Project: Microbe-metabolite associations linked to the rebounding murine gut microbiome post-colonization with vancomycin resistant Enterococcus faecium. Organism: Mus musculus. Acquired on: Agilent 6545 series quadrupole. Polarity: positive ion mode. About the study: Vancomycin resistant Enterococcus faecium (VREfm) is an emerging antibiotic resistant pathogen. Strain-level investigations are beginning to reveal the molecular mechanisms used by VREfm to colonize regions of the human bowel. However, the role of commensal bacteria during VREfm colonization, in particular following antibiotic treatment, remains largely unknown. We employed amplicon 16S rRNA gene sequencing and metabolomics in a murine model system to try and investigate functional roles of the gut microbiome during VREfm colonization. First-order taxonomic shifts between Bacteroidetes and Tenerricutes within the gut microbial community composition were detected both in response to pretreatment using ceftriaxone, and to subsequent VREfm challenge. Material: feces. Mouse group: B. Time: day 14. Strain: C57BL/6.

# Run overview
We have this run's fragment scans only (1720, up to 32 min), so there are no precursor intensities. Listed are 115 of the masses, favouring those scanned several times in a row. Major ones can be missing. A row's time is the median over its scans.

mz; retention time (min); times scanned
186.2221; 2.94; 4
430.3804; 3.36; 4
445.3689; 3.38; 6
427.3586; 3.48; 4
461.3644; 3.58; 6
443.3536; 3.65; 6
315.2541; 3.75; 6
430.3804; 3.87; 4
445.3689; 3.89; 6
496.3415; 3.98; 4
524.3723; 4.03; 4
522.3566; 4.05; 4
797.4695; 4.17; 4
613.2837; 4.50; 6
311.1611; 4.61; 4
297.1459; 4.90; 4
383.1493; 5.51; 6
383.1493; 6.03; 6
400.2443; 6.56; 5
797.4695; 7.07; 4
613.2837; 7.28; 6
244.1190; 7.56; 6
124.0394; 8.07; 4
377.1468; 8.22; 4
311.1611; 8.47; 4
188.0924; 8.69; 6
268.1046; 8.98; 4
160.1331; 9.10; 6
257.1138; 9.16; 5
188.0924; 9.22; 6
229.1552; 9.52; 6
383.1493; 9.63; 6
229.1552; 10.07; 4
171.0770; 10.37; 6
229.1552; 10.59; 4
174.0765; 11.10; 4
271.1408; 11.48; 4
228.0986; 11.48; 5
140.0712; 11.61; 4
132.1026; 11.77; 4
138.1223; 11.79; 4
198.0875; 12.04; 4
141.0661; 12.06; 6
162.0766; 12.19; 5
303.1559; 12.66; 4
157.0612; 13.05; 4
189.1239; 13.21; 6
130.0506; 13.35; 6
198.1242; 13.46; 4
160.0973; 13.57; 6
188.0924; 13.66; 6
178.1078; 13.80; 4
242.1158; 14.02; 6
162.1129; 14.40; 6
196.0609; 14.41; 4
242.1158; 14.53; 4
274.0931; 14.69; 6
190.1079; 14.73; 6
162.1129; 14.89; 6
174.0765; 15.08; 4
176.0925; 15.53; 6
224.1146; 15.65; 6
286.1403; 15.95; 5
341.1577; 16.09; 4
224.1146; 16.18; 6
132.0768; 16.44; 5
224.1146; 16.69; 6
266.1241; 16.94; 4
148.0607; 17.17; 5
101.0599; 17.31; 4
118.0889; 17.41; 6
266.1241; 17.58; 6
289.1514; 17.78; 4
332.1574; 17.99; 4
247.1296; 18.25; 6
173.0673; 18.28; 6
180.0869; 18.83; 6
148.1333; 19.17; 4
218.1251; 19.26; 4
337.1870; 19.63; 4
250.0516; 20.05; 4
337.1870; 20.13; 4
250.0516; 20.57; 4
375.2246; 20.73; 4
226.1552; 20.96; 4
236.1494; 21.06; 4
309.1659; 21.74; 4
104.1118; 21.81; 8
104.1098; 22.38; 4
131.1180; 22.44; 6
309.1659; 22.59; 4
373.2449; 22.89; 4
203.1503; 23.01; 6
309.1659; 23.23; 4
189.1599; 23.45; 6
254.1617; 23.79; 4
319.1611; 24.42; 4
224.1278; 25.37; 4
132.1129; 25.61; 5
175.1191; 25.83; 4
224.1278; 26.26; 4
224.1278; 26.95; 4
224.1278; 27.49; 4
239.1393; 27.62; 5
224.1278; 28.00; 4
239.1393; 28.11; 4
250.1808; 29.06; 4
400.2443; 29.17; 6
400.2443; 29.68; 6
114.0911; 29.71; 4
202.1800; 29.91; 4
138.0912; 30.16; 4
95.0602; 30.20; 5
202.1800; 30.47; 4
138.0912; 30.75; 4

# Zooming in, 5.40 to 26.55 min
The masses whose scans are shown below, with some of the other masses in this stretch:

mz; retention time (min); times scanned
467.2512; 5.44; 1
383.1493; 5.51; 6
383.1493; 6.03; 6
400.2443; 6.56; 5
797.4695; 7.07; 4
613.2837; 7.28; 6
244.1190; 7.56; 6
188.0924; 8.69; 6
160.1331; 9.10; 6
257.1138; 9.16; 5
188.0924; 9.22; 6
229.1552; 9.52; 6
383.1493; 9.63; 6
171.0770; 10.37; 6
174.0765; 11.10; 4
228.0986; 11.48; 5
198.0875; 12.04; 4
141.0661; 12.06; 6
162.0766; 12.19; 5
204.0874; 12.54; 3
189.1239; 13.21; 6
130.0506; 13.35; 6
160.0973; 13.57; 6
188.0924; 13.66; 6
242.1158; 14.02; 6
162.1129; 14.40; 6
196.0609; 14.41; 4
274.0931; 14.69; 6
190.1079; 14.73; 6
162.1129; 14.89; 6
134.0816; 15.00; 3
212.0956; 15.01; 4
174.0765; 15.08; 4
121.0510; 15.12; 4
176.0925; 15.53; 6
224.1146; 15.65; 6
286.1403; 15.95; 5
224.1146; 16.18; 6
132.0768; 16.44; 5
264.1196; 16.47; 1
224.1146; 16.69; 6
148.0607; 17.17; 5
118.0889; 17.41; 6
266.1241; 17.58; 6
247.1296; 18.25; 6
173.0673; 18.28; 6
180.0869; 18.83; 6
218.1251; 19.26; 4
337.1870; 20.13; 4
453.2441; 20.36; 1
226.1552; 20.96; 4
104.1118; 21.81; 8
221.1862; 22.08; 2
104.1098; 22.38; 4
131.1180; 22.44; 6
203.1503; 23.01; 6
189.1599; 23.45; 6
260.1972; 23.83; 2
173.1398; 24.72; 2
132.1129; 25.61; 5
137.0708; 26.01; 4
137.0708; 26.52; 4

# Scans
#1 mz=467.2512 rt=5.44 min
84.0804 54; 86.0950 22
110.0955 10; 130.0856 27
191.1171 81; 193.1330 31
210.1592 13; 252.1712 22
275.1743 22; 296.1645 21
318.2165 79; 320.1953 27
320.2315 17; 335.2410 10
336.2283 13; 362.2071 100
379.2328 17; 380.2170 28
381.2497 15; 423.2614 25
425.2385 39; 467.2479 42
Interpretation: Best ion formula, uncertain: C22H35N4O7+.
Fragment ions:
  84.0804: C5H10N+
  110.0955: C7H12N+
  130.0856: C6H12NO2+
  191.1171: C11H15N2O+
  193.1330: C11H17N2O+
  210.1592: C11H20N3O+
  252.1712: C15H24O3+•
  275.1743: C16H23N2O2+
  296.1645: C19H22NO2+
  318.2165: C18H28N3O2+
  320.1953: C17H26N3O3+
  320.2315: C18H30N3O2+
  336.2283: C18H30N3O3+
  362.2071: C19H28N3O4+
  379.2328: C19H31N4O4+ (C3H4O3 lost)
  380.2170: C19H30N3O5+ (C3H5NO2 lost)
  381.2497: C19H33N4O4+ (C3H2O3 lost)
  425.2385: C20H33N4O6+ (C2H2O lost)
  467.2479: C22H35N4O7+ (precursor)
Ranked candidates for C22H34N4O7 [M+H]+:
  CC(=O)NC(CCCCN=c1ccn(CCCCC(NC(C)=O)C(=O)O)c(C)c1O)C(=O)O: 0.11
  other: 0.89

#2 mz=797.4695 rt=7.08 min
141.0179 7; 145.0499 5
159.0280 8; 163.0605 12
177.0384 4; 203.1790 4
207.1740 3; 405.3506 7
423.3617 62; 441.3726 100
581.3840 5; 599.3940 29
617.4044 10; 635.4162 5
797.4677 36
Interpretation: [M+H]+ of C42H68O14; a weak lead is Soyasaponin III, CC1(C)CC(O)C2(C)CCC3(C)C(=CCC4C5(C)CCC(OC6OC(C(=O)O)C(O)C(O)C6OC6OC(CO)C(O)C(O)C6O)C(C)(CO)C5CCC43C)C2C1 or something close to it. Class: Prenol lipids.
Fragment ions:
  141.0179: C6H5O4+
  145.0499: C6H9O4+
  159.0280: C6H7O5+
  163.0605: C6H11O5+
  177.0384: C6H9O6+
  203.1790: C15H23+
  405.3506: C30H45+
  423.3617: C30H47O+
  441.3726: C30H49O2+
  599.3940: C36H55O7+
  617.4044: C36H57O8+
  635.4162: C36H59O9+
  797.4677: C42H69O14+ (precursor)
Ranked candidates for C42H68O14 [M+H]+:
  Soyasaponin III, CC1(C)CC(O)C2(C)CCC3(C)C(=CCC4C5(C)CCC(OC6OC(C(=O)O)C(O)C(O)C6OC6OC(CO)C(O)C(O)C6O)C(C)(CO)C5CCC43C)C2C1: 0.38
  CC1(C)CC2C3=CCC4C5(C)CCC(OC6OC(C(=O)O)C(O)C(O)C6OC6OC(CO)C(O)C(O)C6O)C(C)(CO)C5CCC4(C)C3(C)CCC2(C)CC1O: 0.07
  other: 0.55

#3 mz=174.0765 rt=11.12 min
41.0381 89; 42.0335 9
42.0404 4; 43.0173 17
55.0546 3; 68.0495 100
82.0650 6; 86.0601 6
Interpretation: Ion C7H12NO4+, likely [M+H]+ of C7H11NO4; structure open. Class: Carboxylic acids and derivatives.
Fragment ions:
  41.0381: C3H5+
  42.0335: C2H4N+
  43.0173: C2H3O+
  68.0495: C4H6N+
  82.0650: C5H8N+ (C2H4O4 lost)
  86.0601: C4H8NO+ (C3H4O3 lost)

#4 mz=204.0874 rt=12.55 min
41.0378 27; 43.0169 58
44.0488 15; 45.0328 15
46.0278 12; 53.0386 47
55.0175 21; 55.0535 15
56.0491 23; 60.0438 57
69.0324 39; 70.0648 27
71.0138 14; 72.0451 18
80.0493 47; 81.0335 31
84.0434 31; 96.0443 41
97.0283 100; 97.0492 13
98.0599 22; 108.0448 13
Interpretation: Ion C8H14NO5+, likely [M+H]+ of C8H13NO5; structure open.
Fragment ions:
  41.0378: C3H5+
  43.0169: C2H3O+
  44.0488: C2H6N+
  45.0328: C2H5O+
  46.0278: CH4NO+
  53.0386: C4H5+
  55.0175: C3H3O+
  55.0535: C4H7+
  56.0491: C3H6N+
  60.0438: C2H6NO+
  69.0324: C4H5O+
  70.0648: C4H8N+
  72.0451: C3H6NO+
  80.0493: C5H6N+
  81.0335: C5H5O+
  84.0434: C4H6NO+
  96.0443: C5H6NO+
  97.0283: C5H5O2+
  98.0599: C5H8NO+
  108.0448: C6H6NO+
Ranked candidates:
  CC(=O)NC1C(O)C(O)OC(CO)C1O as [M+H-H2O]+: 0.08
  CC(=O)NC1C2COC(O2)C(O)C1O as [M+H]+: 0.07
  CC(=O)NC1C2OCC(O2)C(O)C1O as [M+H]+: 0.06
  CC(=O)NC1C(O)OC2COC1C2O as [M+H]+: 0.06
  other: 0.73

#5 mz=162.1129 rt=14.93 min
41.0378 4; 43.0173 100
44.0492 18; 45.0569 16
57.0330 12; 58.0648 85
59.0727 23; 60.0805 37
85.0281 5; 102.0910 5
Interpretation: Ion formula C7H16NO3+; adduct and structure open. Class: Organonitrogen compounds.
Fragment ions:
  43.0173: C2H3O+
  44.0492: C2H6N+
  57.0330: C3H5O+
  58.0648: C3H8N+
  60.0805: C3H10N+
  85.0281: C4H5O2+
  102.0910: C5H12NO+ (C2H4O2 lost)

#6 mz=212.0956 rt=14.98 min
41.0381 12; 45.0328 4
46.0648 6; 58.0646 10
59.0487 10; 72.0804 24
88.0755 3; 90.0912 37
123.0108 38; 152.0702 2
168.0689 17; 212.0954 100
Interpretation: Ion formula C7H18NO4S+; adduct and structure open. Class: Organic sulfonic acids and derivatives.
Fragment ions:
  41.0381: C3H5+
  45.0328: C2H5O+
  46.0648: C2H8N+
  58.0646: C3H8N+
  59.0487: C3H7O+
  72.0804: C4H10N+
  88.0755: C4H10NO+
  90.0912: C4H12NO+
  123.0108: C3H7O3S+ (C4H11NO lost)
  168.0689: C5H14NO3S+ (C2H4O lost)
  212.0954: C7H18NO4S+ (precursor)

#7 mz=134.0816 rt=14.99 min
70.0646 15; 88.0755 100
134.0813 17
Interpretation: Ion C5H12NO3+, likely [M+H]+ of C5H11NO3; structure open. Class: Carboxylic acids and derivatives.
Fragment ions:
  70.0646: C4H8N+ (CH2O2 + H2O lost)
  88.0755: C4H10NO+ (CH2O2 lost)
  134.0813: C5H12NO3+ (precursor)
Ranked candidates for C5H11NO3 [M+H]+:
  2-amino-4-hydroxypentanoic acid, CC(O)CC(N)C(=O)O: 0.14
  CCC(O)C(N)C(=O)O: 0.04
  2-Amino-4-hydroxy-3-methylbutanoic acid, CC(CO)C(N)C(=O)O: 0.04
  NC(CCCO)C(=O)O: 0.04
  other: 0.74

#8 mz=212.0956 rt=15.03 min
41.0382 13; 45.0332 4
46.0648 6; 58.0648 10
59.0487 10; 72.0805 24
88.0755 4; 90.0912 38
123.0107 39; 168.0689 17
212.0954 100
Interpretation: Ion formula C7H18NO4S+; adduct and structure open. Class: Organic sulfonic acids and derivatives.
Fragment ions:
  41.0382: C3H5+
  45.0332: C2H5O+
  46.0648: C2H8N+
  58.0648: C3H8N+
  59.0487: C3H7O+
  72.0805: C4H10N+
  88.0755: C4H10NO+
  90.0912: C4H12NO+
  123.0107: C3H7O3S+ (C4H11NO lost)
  168.0689: C5H14NO3S+ (C2H4O lost)
  212.0954: C7H18NO4S+ (precursor)

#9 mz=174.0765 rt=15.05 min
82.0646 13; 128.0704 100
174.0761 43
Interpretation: Ion C7H12NO4+, likely [M+H]+ of C7H11NO4; structure open. Class: Carboxylic acids and derivatives.
Fragment ions:
  82.0646: C5H8N+ (C2H4O4 lost)
  128.0704: C6H10NO2+ (CH2O2 lost)
  174.0761: C7H12NO4+ (precursor)
Ranked candidates for C7H11NO4 [M+H]+:
  ACPD, NC1(C(=O)O)CCC(C(=O)O)C1: 0.07
  3-methylpyrrolidine-2,5-dicarboxylic acid, CC1CC(C(=O)O)NC1C(=O)O: 0.03
  CC1(C(=O)O)CCC(C(=O)O)N1 (in silico): 0.03
  other: 0.87

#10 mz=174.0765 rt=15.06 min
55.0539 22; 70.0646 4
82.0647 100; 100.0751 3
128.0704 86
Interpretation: Ion C7H12NO4+, likely [M+H]+ of C7H11NO4; structure open. Class: Carboxylic acids and derivatives.
Fragment ions:
  55.0539: C4H7+
  82.0647: C5H8N+ (C2H4O4 lost)
  128.0704: C6H10NO2+ (CH2O2 lost)

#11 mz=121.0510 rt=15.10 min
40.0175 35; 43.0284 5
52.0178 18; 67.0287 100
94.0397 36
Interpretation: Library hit: Purine; C5H4N4; [M+H]+; n1cnc2[nH]cnc2c1. Belongs to Organoheterocyclic compounds / Imidazopyrimidines.
Fragment ions:
  40.0175: C2H2N+ (C3H3N3 lost)
  52.0178: C3H2N+ (C2H3N3 lost)
  67.0287: C3H3N2+ (C2H2N2 lost)
  94.0397: C4H4N3+ (HCN lost)

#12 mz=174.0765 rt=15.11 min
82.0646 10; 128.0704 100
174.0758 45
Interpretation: Ion C7H12NO4+, likely [M+H]+ of C7H11NO4; structure open. Class: Carboxylic acids and derivatives.
Fragment ions:
  82.0646: C5H8N+ (C2H4O4 lost)
  128.0704: C6H10NO2+ (CH2O2 lost)
  174.0758: C7H12NO4+ (precursor)

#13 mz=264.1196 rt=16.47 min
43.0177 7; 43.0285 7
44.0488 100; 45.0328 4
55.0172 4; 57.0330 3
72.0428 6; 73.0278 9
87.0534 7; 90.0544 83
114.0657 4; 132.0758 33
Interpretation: [M+H]+ of C9H17N3O6; best candidate, uncertain: Creatine riboside, CN(CC(=O)O)C(N)=NC1OC(CO)C(O)C1O. Class: Carboxylic acids and derivatives.
Fragment ions:
  43.0177: C2H3O+
  44.0488: C2H6N+
  45.0328: C2H5O+
  55.0172: C3H3O+
  73.0278: C3H5O2+
  90.0544: C3H8NO2+
  132.0758: C4H10N3O2+
Ranked candidates for C9H17N3O6 [M+H]+:
  Creatine riboside, CN(CC(=O)O)C(N)=NC1OC(CO)C(O)C1O: 0.50
  other: 0.50

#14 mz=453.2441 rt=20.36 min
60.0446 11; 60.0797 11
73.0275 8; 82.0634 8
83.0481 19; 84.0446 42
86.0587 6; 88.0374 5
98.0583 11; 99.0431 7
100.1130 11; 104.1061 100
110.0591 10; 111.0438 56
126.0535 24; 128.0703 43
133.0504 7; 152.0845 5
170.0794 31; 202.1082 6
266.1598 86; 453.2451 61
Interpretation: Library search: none. No confident formula. Low-mass fragments fit 133.0504 C6H5N4+, 128.0703 C6H10NO2+, 111.0438 C6H7O2+, 104.1061 C5H14NO+, 84.0446 C4H6NO+, 73.0275 C3H5O2+, 60.0446 C2H6NO+. Often a marker: 104.1061 (choline), 84.0446 (glutamate or glutamine fragment); isomers are possible.

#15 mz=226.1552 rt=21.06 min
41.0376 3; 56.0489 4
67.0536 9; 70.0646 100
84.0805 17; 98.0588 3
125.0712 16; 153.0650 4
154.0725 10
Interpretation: Ion C11H20N3O2+, likely [M+H]+ of C11H19N3O2; structure open. Class: Carboxylic acids and derivatives.
Fragment ions:
  56.0489: C3H6N+
  67.0536: C5H7+
  70.0646: C4H8N+
  84.0805: C5H10N+
  125.0712: C6H9N2O+
  154.0725: C7H10N2O2+•

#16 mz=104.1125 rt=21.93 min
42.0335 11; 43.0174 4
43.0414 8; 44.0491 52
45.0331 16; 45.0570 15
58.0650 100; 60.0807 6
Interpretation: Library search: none. No confident formula.

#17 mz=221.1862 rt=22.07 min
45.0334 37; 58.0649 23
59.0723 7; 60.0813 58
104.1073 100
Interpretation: Best ion formula, uncertain: C10H25N2O3+.
Fragment ions:
  45.0334: C2H5O+
  58.0649: C3H8N+
  60.0813: C3H10N+
  104.1073: C5H14NO+

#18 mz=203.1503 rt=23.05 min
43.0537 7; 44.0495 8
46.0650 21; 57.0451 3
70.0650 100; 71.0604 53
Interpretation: Ion C8H19N4O2+, likely [M+H]+ of C8H18N4O2; structure open. Class: Carboxylic acids and derivatives.
Fragment ions:
  43.0537: C3H7+
  44.0495: C2H6N+
  46.0650: C2H8N+
  70.0650: C4H8N+
  71.0604: C3H7N2+
Ranked candidates for C8H18N4O2 [M+H]+:
  CN(C)NC=NC(CCCN)C(=O)O: 0.07
  N,N-dimethylarginine, [H]N=C(NCCCC(N)C(=O)O)N(C)C: 0.05
  other: 0.88

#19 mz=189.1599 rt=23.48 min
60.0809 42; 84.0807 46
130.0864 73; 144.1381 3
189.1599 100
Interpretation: Ion formula C9H21N2O2+; adduct and structure open. Class: Carboxylic acids and derivatives.
Fragment ions:
  60.0809: C3H10N+
  84.0807: C5H10N+
  130.0864: C6H12NO2+ (C3H9N lost)
  144.1381: C8H18NO+ (CH3NO lost)
  189.1599: C9H21N2O2+ (precursor)

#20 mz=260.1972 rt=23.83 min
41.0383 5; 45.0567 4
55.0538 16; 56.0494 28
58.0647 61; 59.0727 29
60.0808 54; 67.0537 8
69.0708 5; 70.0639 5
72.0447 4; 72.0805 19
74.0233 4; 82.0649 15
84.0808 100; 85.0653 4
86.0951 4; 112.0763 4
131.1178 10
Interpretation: Ion formula C12H26N3O3+; adduct and structure open. Class: Carboxylic acids and derivatives.
Fragment ions:
  41.0383: C3H5+
  55.0538: C4H7+
  56.0494: C3H6N+
  58.0647: C3H8N+
  60.0808: C3H10N+
  67.0537: C5H7+
  72.0805: C4H10N+
  82.0649: C5H8N+
  84.0808: C5H10N+
  85.0653: C5H9O+
  112.0763: C6H10NO+
  131.1178: C6H15N2O+
Ranked candidates for C12H26N3O3 [M]+:
  CC(C(=O)NCCCCC(N)C(=O)O)[N+](C)(C)C (in silico): 0.07
  CC(C(=O)NC(CCCCN)C(=O)O)[N+](C)(C)C (in silico): 0.07
  other: 0.86

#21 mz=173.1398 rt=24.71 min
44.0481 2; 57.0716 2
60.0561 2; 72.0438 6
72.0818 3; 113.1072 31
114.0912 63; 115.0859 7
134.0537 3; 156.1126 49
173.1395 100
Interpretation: Likely Acetylagmatine, CC(=O)NCCCCNC(=N)N (C7H16N4O, [M+H]+). Class: Carboxylic acids and derivatives.
Fragment ions:
  72.0438: C3H6NO+
  113.1072: C6H13N2+ (CH4N2O lost)
  114.0912: C6H12NO+ (*CCCCNC(C)=O)
  115.0859: C5H11N2O+ (C2H6N2 lost)
  156.1126: C7H14N3O+ (NH3 lost)
  173.1395: C7H17N4O+ (precursor)
Ranked candidates for C7H16N4O [M+H]+:
  Acetylagmatine, CC(=O)NCCCCNC(=N)N: 0.81
  other: 0.19

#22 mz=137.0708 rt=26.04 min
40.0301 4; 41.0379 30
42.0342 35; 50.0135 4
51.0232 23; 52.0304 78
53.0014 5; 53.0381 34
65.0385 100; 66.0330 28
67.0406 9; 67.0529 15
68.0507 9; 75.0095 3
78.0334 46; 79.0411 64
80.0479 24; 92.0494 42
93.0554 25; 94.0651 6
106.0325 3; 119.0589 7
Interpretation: Ion formula C7H9N2O+; adduct and structure open. Class: Pyridines and derivatives.
Fragment ions:
  41.0379: C3H5+ (C4H4N2O lost)
  42.0342: C2H4N+ (C5H5NO lost)
  51.0232: C4H3+ (C3H6N2O lost)
  53.0014: C3HO+ (C4H8N2 lost)
  53.0381: C4H5+ (C3H4N2O lost)
  65.0385: C5H5+ (C2H4N2O lost)
  66.0330: C4H4N+ (C3H5NO lost)
  78.0334: C5H4N+ (C2H5NO lost)
  79.0411: C5H5N+•
  92.0494: C6H6N+ (CH3NO lost)
  94.0651: C6H8N+ (HNCO lost)
Ranked candidates for C7H9N2O [M]+:
  1-Methylnicotinamide, C[n+]1cccc(C(N)=O)c1: 0.28
  1-methylpyridin-1-ium-4-carboxamide, C[n+]1ccc(C(N)=O)cc1: 0.04
  other: 0.68

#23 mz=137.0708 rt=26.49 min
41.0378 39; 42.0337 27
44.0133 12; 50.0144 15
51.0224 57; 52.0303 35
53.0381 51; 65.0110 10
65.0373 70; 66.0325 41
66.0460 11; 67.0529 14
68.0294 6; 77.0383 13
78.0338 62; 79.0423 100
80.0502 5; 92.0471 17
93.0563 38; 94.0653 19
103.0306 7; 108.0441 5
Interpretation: Ion formula C7H9N2O+; adduct and structure open. Class: Pyridines and derivatives.
Fragment ions:
  41.0378: C3H5+ (C4H4N2O lost)
  42.0337: C2H4N+ (C5H5NO lost)
  44.0133: CH2NO+ (C6H7N lost)
  50.0144: C4H2+•
  51.0224: C4H3+ (C3H6N2O lost)
  53.0381: C4H5+ (C3H4N2O lost)
  77.0383: C6H5+ (CH4N2O lost)
  78.0338: C5H4N+ (C2H5NO lost)
  79.0423: C5H5N+•
  80.0502: C5H6N+ (C2H3NO lost)
  93.0563: C6H7N+•
  94.0653: C6H8N+ (HNCO lost)
  108.0441: C6H6NO+ (CH3N lost)
Ranked candidates for C7H9N2O [M]+:
  1-Methylnicotinamide, C[n+]1cccc(C(N)=O)c1: 0.28
  1-methylpyridin-1-ium-4-carboxamide, C[n+]1ccc(C(N)=O)cc1: 0.04
  other: 0.68

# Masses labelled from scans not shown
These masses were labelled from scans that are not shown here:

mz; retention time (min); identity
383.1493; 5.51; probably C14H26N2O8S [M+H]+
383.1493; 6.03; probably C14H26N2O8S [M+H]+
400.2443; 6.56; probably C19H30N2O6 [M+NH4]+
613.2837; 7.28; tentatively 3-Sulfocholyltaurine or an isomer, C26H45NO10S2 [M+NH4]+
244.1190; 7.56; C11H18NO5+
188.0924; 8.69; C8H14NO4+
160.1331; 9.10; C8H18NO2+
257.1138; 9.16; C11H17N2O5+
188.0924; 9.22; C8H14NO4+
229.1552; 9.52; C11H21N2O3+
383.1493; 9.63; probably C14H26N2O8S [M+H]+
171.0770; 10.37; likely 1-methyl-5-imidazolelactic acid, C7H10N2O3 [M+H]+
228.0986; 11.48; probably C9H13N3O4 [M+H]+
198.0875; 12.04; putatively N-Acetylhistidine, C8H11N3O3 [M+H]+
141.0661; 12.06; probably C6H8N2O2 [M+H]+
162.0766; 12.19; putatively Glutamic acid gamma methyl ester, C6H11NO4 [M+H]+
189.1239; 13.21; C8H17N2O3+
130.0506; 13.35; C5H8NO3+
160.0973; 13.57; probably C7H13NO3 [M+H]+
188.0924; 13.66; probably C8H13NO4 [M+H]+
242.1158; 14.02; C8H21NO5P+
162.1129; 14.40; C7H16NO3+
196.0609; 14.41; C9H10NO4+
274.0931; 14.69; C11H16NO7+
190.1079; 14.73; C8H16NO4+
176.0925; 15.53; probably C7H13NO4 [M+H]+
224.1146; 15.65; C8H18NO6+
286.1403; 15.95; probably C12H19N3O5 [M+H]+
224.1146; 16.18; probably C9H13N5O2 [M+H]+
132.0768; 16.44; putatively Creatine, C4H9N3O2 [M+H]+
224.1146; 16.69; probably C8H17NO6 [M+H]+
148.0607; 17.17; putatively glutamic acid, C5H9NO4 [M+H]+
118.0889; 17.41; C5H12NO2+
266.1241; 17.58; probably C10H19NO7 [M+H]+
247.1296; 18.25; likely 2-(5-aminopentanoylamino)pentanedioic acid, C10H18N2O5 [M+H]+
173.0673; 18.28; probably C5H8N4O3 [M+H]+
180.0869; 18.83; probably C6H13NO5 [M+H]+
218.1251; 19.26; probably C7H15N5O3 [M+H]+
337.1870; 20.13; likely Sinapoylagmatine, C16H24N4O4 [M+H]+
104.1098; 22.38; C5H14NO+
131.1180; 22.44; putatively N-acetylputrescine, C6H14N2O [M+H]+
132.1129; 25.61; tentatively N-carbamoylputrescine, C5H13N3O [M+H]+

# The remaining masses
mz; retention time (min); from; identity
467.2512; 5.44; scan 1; tentatively C22H35N4O7+
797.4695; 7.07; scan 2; tentatively Soyasaponin III or an isomer, C42H68O14 [M+H]+
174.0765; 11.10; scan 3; probably C7H11NO4 [M+H]+
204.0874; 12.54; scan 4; probably C8H13NO5 [M+H]+
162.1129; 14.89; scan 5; C7H16NO3+
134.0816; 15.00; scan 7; probably C5H11NO3 [M+H]+
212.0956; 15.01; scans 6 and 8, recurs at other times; C7H18NO4S+ (perhaps background, or a peak's tail)
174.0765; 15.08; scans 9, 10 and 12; probably C7H11NO4 [M+H]+
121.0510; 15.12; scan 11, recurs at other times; putatively Purine, C5H4N4 [M+H]+ (perhaps background, or a peak's tail)
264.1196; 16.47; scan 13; tentatively Creatine riboside, C9H17N3O6 [M+H]+
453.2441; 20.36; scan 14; unassigned
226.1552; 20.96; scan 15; probably C11H19N3O2 [M+H]+
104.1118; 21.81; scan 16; unassigned
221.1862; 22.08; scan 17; tentatively C10H25N2O3+
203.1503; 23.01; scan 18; probably C8H18N4O2 [M+H]+
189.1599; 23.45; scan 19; C9H21N2O2+
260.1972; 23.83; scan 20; C12H26N3O3+
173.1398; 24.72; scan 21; likely Acetylagmatine, C7H16N4O [M+H]+
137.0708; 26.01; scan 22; C7H9N2O+
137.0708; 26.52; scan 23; C7H9N2O+